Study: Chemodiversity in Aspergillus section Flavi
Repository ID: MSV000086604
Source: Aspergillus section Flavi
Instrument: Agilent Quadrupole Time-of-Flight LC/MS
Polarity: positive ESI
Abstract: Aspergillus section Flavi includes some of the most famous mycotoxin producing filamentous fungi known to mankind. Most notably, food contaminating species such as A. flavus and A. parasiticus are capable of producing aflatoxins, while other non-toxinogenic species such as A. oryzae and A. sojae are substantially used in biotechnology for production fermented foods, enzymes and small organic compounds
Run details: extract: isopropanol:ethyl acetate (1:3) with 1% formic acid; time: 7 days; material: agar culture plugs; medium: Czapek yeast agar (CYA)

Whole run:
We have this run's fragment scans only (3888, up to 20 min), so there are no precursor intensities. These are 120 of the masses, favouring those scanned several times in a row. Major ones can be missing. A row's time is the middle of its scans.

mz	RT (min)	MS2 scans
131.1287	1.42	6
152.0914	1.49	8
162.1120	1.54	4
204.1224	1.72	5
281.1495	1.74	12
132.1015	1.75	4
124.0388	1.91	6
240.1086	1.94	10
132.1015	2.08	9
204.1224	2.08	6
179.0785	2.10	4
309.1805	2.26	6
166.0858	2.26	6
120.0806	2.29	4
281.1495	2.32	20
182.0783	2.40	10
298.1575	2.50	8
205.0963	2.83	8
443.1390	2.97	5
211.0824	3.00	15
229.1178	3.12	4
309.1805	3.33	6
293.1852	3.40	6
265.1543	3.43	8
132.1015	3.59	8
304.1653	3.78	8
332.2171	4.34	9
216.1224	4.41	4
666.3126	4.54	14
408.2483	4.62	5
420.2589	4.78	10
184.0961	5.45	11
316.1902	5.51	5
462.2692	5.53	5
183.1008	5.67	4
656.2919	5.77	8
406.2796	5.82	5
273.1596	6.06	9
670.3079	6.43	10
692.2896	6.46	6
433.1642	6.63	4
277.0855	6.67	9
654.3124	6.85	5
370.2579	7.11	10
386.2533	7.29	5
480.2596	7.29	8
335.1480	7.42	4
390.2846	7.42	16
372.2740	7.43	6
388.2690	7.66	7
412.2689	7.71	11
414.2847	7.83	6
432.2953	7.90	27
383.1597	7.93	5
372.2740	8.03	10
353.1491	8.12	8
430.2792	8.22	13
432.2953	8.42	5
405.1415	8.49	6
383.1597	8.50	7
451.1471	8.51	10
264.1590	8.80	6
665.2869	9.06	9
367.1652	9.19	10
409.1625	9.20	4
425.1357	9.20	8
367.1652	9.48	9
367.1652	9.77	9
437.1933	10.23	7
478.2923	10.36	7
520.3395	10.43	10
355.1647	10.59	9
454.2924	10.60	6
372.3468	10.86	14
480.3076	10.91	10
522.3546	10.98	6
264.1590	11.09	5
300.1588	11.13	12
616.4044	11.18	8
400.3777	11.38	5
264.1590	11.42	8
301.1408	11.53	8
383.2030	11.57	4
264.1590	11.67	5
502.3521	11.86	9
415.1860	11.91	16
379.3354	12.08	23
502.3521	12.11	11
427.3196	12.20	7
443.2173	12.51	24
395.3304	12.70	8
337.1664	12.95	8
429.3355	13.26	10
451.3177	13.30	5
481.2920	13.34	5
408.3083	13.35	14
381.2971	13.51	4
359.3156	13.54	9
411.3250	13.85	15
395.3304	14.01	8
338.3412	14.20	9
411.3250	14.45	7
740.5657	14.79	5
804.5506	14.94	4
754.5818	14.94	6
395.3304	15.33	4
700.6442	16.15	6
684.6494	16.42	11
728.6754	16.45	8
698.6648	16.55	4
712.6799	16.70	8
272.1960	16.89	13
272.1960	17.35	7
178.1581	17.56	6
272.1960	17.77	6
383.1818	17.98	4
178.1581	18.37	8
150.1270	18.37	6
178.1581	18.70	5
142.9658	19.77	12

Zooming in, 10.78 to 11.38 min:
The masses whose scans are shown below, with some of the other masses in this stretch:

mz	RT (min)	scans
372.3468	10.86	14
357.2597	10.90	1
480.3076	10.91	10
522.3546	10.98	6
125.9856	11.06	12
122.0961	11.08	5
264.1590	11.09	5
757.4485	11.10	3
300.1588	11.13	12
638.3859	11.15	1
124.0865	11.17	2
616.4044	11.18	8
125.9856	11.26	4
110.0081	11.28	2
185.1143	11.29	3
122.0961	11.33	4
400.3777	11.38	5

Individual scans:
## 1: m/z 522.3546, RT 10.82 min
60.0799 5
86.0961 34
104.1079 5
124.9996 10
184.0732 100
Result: Lipid: LPC 18:1 (C26H52NO7P, [M+H]+). Double-bond position and branching are not determined.
Peak assignments: 60.0799 = C3H10N+; 86.0961 = C5H12N+; 124.9996 = C2H6O4P+; 184.0732 = C5H15NO4P+

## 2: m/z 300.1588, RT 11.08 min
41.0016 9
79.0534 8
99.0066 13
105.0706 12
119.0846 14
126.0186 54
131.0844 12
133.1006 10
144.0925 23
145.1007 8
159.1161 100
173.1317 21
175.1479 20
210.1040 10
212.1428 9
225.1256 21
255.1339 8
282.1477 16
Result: C18H22NO3+; most likely C18H21NO3 as [M+H]+. No structure assigned.
Peak assignments: 41.0016 = C2HO+; 79.0534 = C6H7+; 99.0066 = C4H3O3+; 105.0706 = C8H9+; 119.0846 = C9H11+; 126.0186 = C5H4NO3+; 131.0844 = C10H11+; 133.1006 = C10H13+; 144.0925 = C11H12+•; 145.1007 = C11H13+; 159.1161 = C12H15+; 173.1317 = C13H17+; 175.1479 = C13H19+; 212.1428 = C15H18N+; 282.1477 = C18H20NO2+

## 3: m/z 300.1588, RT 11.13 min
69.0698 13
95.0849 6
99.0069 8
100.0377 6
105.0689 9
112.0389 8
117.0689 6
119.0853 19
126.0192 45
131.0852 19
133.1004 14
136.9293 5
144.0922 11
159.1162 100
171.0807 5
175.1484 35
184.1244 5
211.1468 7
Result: The ion is C18H22NO3+.
Peak assignments: 69.0698 = C5H9+; 95.0849 = C7H11+; 99.0069 = C4H3O3+; 105.0689 = C8H9+; 112.0389 = C5H6NO2+; 117.0689 = C9H9+; 119.0853 = C9H11+; 126.0192 = C5H4NO3+; 131.0852 = C10H11+; 133.1004 = C10H13+; 144.0922 = C11H12+•; 159.1162 = C12H15+; 171.0807 = C12H11O+; 175.1484 = C13H19+; 211.1468 = C16H19+

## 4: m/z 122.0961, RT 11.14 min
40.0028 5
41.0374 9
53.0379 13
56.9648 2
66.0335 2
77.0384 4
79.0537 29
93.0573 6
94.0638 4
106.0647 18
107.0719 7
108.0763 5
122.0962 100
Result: C8H12N+; most likely C8H11N as [M+H]+. No structure assigned. Likely class: Pyridines and derivatives.
Ranked candidates for C8H11N [M+H]+: 2,4,6-Trimethylpyridine, Cc1cc(C)nc(C)c1 (0.48); 2,3,6-trimethylpyridine, Cc1ccc(C)c(C)n1 (0.06); not listed (0.46)
Peak assignments: 53.0379 = C4H5+; 66.0335 = C4H4N+; 77.0384 = C6H5+; 79.0537 = C6H7+; 93.0573 = C6H7N+•; 106.0647 = C7H8N+; 107.0719 = C7H9N+•; 122.0962 = C8H12N+ (precursor)

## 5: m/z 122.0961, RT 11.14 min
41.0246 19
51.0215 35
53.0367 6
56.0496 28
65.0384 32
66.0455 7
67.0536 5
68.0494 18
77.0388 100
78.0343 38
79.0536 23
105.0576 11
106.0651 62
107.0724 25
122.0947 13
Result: C8H12N+; most likely C8H11N as [M+H]+. No structure assigned. Likely class: Pyridines and derivatives.
Ranked candidates for C8H11N [M+H]+: 2,4,6-Trimethylpyridine, Cc1cc(C)nc(C)c1 (0.25); 2,4-Dimethylaniline, Cc1ccc(N)c(C)c1 (0.06); 2,6-Xylidine, Cc1cccc(C)c1N (0.03); not listed (0.66)
Peak assignments: 56.0496 = C3H6N+; 65.0384 = C5H5+; 67.0536 = C5H7+; 68.0494 = C4H6N+; 77.0388 = C6H5+; 78.0343 = C5H4N+; 79.0536 = C6H7+; 106.0651 = C7H8N+; 107.0724 = C7H9N+•; 122.0947 = C8H12N+ (precursor)

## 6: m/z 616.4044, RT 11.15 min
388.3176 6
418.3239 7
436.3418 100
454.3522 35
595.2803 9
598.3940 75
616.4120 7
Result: C32H58NO10+; most likely C32H57NO10 as [M+H]+. No structure assigned.
Peak assignments: 436.3418 = C26H46NO4+; 454.3522 = C26H48NO5+; 598.3940 = C32H56NO9+

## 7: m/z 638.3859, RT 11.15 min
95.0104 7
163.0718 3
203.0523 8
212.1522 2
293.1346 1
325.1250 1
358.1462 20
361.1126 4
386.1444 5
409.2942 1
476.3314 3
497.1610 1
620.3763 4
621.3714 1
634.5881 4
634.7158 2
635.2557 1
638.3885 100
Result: Appears at about the same time as scan 6, and together they fit one molecule, C32H57NO10, as [M+H]+ there and [M+Na]+ here. So this ion is probably C32H57NNaO10+.
Peak assignments: 95.0104 = C3H4NaO2+; 163.0718 = C8H12NaO2+; 203.0523 = C6H12NaO6+; 293.1346 = C14H22NaO5+; 325.1250 = C14H22NaO7+; 358.1462 = C14H25NNaO8+; 361.1126 = C15H21O10+; 386.1444 = C17H24NO9+; 409.2942 = C24H41O5+; 476.3314 = C26H47NNaO5+; 620.3763 = C32H55NNaO9+; 638.3885 = C32H57NNaO10+ (precursor)

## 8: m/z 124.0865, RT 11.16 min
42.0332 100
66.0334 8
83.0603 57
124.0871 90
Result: The ion is C6H10N3+.
Peak assignments: 42.0332 = C2H4N+; 66.0334 = C4H4N+; 83.0603 = C4H7N2+; 124.0871 = C6H10N3+ (precursor)

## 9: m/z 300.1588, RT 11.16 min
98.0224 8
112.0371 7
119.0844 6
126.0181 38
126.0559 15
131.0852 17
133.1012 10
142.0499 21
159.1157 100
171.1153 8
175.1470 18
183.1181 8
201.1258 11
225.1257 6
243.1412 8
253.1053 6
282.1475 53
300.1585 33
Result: The ion is C18H22NO3+.
Peak assignments: 119.0844 = C9H11+; 126.0181 = C5H4NO3+; 131.0852 = C10H11+; 133.1012 = C10H13+; 142.0499 = C6H8NO3+; 159.1157 = C12H15+; 175.1470 = C13H19+; 201.1258 = C14H17O+; 225.1257 = C16H17O+; 282.1475 = C18H20NO2+; 300.1585 = C18H22NO3+ (precursor)

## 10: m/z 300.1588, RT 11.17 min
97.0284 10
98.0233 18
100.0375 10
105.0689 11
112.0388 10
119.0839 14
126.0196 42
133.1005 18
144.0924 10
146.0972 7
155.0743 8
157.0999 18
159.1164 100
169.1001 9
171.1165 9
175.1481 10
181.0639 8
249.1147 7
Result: Best ion formula, uncertain: C18H22NO3+.
Peak assignments: 97.0284 = C5H5O2+; 98.0233 = C4H4NO2+; 105.0689 = C8H9+; 112.0388 = C5H6NO2+; 133.1005 = C10H13+; 157.0999 = C12H13+; 159.1164 = C12H15+; 169.1001 = C13H13+; 171.1165 = C13H15+; 175.1481 = C13H19+; 181.0639 = C13H9O+

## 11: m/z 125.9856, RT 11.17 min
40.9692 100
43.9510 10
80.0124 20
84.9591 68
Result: Reads as inorganic or metal-containing ion. A better scan would help confirm this.

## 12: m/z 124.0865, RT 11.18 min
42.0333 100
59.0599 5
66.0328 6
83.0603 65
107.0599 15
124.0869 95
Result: The ion is C6H10N3+.
Peak assignments: 42.0333 = C2H4N+; 59.0599 = C2H7N2+; 66.0328 = C4H4N+; 83.0603 = C4H7N2+; 107.0599 = C6H7N2+; 124.0869 = C6H10N3+ (precursor)

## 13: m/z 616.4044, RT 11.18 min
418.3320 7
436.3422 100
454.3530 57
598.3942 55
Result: C32H58NO10+; most likely C32H57NO10 as [M+H]+. No structure assigned.
Peak assignments: 418.3320 = C26H44NO3+; 436.3422 = C26H46NO4+; 454.3530 = C26H48NO5+; 598.3942 = C32H56NO9+

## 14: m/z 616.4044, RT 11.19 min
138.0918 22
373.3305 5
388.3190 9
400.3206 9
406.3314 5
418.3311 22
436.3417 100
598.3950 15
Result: C32H58NO10+; most likely C32H57NO10 as [M+H]+. No structure assigned.
Peak assignments: 138.0918 = C8H12NO+; 373.3305 = C22H45O4+; 388.3190 = C25H42NO2+; 406.3314 = C25H44NO3+; 418.3311 = C26H44NO3+; 436.3417 = C26H46NO4+; 598.3950 = C32H56NO9+

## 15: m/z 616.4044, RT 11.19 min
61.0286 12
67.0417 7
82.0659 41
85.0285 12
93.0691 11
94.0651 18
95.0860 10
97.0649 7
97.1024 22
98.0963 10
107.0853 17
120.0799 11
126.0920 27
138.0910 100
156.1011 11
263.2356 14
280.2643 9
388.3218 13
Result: C32H58NO10+; most likely C32H57NO10 as [M+H]+. No structure assigned. A better scan would help confirm this.
Peak assignments: 61.0286 = C2H5O2+; 85.0285 = C4H5O2+; 93.0691 = C7H9+; 94.0651 = C6H8N+; 95.0860 = C7H11+; 97.0649 = C6H9O+; 98.0963 = C6H12N+; 107.0853 = C8H11+; 120.0799 = C8H10N+; 126.0920 = C7H12NO+; 138.0910 = C8H12NO+; 156.1011 = C8H14NO2+; 263.2356 = C18H31O+; 388.3218 = C25H42NO2+

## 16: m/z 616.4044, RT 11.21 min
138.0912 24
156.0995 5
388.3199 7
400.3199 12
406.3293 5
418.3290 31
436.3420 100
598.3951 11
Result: C32H58NO10+; most likely C32H57NO10 as [M+H]+. No structure assigned.
Peak assignments: 138.0912 = C8H12NO+; 388.3199 = C25H42NO2+; 406.3293 = C25H44NO3+; 418.3290 = C26H44NO3+; 436.3420 = C26H46NO4+; 598.3951 = C32H56NO9+

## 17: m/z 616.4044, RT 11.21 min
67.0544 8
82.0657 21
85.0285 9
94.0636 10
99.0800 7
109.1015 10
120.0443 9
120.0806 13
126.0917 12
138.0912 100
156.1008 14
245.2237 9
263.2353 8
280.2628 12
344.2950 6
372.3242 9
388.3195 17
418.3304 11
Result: C32H58NO10+; most likely C32H57NO10 as [M+H]+. No structure assigned. A better scan would help confirm this.
Peak assignments: 67.0544 = C5H7+; 82.0657 = C5H8N+; 85.0285 = C4H5O2+; 99.0800 = C6H11O+; 109.1015 = C8H13+; 120.0443 = C7H6NO+; 120.0806 = C8H10N+; 126.0917 = C7H12NO+; 138.0912 = C8H12NO+; 156.1008 = C8H14NO2+; 263.2353 = C18H31O+; 280.2628 = C18H34NO+; 344.2950 = C23H38NO+; 372.3242 = C25H42NO+; 388.3195 = C25H42NO2+; 418.3304 = C26H44NO3+

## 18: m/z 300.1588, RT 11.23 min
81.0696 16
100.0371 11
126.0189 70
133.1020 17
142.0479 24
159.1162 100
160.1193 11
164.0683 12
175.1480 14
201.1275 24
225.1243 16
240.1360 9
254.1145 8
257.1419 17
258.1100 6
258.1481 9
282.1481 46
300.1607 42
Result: The ion is C18H22NO3+.
Peak assignments: 81.0696 = C6H9+; 126.0189 = C5H4NO3+; 159.1162 = C12H15+; 175.1480 = C13H19+; 201.1275 = C14H17O+; 258.1481 = C16H20NO2+; 282.1481 = C18H20NO2+; 300.1607 = C18H22NO3+ (precursor)

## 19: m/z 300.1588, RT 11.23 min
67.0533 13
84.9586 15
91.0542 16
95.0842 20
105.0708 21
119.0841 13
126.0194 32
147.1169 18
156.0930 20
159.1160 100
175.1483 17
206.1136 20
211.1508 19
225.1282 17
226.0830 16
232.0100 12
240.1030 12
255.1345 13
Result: Best ion formula, uncertain: C18H22NO3+.

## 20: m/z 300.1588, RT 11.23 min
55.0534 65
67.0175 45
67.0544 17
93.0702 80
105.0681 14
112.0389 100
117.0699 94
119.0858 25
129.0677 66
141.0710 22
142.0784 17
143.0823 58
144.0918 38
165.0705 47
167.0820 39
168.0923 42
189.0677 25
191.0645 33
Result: The ion is C18H22NO3+.
Peak assignments: 55.0534 = C4H7+; 67.0175 = C4H3O+; 67.0544 = C5H7+; 93.0702 = C7H9+; 112.0389 = C5H6NO2+; 117.0699 = C9H9+; 119.0858 = C9H11+; 168.0923 = C13H12+•

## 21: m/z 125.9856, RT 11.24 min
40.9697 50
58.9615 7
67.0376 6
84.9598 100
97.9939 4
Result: Reads as inorganic or metal-containing ion. A better scan would help confirm this.

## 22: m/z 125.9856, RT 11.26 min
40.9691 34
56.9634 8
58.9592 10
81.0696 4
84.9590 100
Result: Reads as inorganic or metal-containing ion.

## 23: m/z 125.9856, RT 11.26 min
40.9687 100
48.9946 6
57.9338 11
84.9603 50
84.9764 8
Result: Reads as inorganic or metal-containing ion. A better scan would help confirm this.

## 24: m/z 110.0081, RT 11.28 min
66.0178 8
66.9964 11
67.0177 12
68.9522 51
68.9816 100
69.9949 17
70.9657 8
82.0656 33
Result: Reads as inorganic or metal-containing ion. A better scan would help confirm this.

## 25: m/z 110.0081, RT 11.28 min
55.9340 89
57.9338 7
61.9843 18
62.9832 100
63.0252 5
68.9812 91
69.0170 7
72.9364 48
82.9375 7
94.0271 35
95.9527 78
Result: Reads as inorganic or metal-containing ion.

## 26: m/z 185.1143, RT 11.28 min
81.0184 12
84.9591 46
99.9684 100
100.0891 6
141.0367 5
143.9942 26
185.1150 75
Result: Reads as inorganic or metal-containing ion.

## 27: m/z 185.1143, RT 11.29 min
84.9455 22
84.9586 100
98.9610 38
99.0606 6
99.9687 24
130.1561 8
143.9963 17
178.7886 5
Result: Reads as inorganic or metal-containing ion.

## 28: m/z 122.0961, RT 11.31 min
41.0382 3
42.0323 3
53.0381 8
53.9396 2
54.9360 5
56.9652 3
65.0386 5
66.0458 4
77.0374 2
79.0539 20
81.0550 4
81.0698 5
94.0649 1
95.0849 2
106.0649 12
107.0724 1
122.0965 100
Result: C8H12N+; most likely C8H11N as [M+H]+. No structure assigned. Likely class: Pyridines and derivatives.
Ranked candidates for C8H11N [M+H]+: 2,4,6-Trimethylpyridine, Cc1cc(C)nc(C)c1 (0.48); 2,3,6-trimethylpyridine, Cc1ccc(C)c(C)n1 (0.06); not listed (0.46)
Peak assignments: 41.0382 = C3H5+; 53.0381 = C4H5+; 65.0386 = C5H5+; 77.0374 = C6H5+; 79.0539 = C6H7+; 81.0698 = C6H9+; 94.0649 = C6H8N+; 95.0849 = C7H11+; 106.0649 = C7H8N+; 122.0965 = C8H12N+ (precursor)

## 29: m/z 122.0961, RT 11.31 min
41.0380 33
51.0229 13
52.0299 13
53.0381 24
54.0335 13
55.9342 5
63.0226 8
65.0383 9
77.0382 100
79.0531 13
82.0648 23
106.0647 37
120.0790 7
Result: C8H12N+; most likely C8H11N as [M+H]+. No structure assigned. Likely class: Pyridines and derivatives.
Ranked candidates for C8H11N [M+H]+: 2,4,6-Trimethylpyridine, Cc1cc(C)nc(C)c1 (0.28); 2,3,6-trimethylpyridine, Cc1ccc(C)c(C)n1 (0.06); 2,3,5-Trimethylpyridine, Cc1cnc(C)c(C)c1 (0.04); not listed (0.62)
Peak assignments: 41.0380 = C3H5+; 51.0229 = C4H3+; 53.0381 = C4H5+; 54.0335 = C3H4N+; 63.0226 = C5H3+; 65.0383 = C5H5+; 77.0382 = C6H5+; 79.0531 = C6H7+; 82.0648 = C5H8N+; 106.0647 = C7H8N+

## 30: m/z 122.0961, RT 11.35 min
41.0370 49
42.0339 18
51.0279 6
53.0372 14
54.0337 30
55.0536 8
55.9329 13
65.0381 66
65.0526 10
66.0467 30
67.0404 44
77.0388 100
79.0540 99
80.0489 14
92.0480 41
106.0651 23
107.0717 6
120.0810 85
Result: C8H12N+; most likely C8H11N as [M+H]+. No structure assigned. Likely class: Pyridines and derivatives.
Ranked candidates for C8H11N [M+H]+: 2,4,6-Trimethylpyridine, Cc1cc(C)nc(C)c1 (0.28); 2,3,6-trimethylpyridine, Cc1ccc(C)c(C)n1 (0.06); 2,3,5-Trimethylpyridine, Cc1cnc(C)c(C)c1 (0.04); not listed (0.62)
Peak assignments: 42.0339 = C2H4N+; 54.0337 = C3H4N+; 55.0536 = C4H7+; 65.0381 = C5H5+; 77.0388 = C6H5+; 79.0540 = C6H7+; 80.0489 = C5H6N+; 106.0651 = C7H8N+

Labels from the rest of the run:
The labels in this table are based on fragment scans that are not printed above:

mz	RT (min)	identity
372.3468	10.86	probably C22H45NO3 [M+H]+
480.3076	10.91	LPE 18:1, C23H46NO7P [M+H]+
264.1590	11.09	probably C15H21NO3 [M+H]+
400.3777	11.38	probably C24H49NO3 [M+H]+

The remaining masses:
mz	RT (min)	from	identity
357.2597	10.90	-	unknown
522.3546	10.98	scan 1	LPC 18:1, C26H52NO7P [M+H]+
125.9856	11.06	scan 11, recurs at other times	probably an inorganic or metal-containing ion (perhaps background, or a peak's tail)
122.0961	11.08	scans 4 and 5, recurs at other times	probably C8H11N [M+H]+ (perhaps background, or a peak's tail)
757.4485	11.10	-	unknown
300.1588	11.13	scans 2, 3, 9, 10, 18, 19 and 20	probably C18H21NO3 [M+H]+
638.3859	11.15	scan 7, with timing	probably [M+Na]+ of the molecule that gives 616.4044 (C32H57NO10)
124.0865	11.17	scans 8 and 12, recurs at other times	C6H10N3+ (perhaps background, or a peak's tail)
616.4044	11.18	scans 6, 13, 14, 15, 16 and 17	probably C32H57NO10 [M+H]+
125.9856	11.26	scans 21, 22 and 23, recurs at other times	probably an inorganic or metal-containing ion (perhaps background, or a peak's tail)
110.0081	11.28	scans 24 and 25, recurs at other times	probably an inorganic or metal-containing ion (perhaps background, or a peak's tail)
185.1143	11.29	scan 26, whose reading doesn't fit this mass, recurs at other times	unknown (perhaps background, or a peak's tail)
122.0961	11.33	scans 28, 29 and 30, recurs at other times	probably C8H11N [M+H]+ (perhaps background, or a peak's tail)

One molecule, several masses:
- At 11.18 min, 2 masses probably come from one molecule, C32H57NO10: 616.4044 [M+H]+ and 638.3859 [M+Na]+.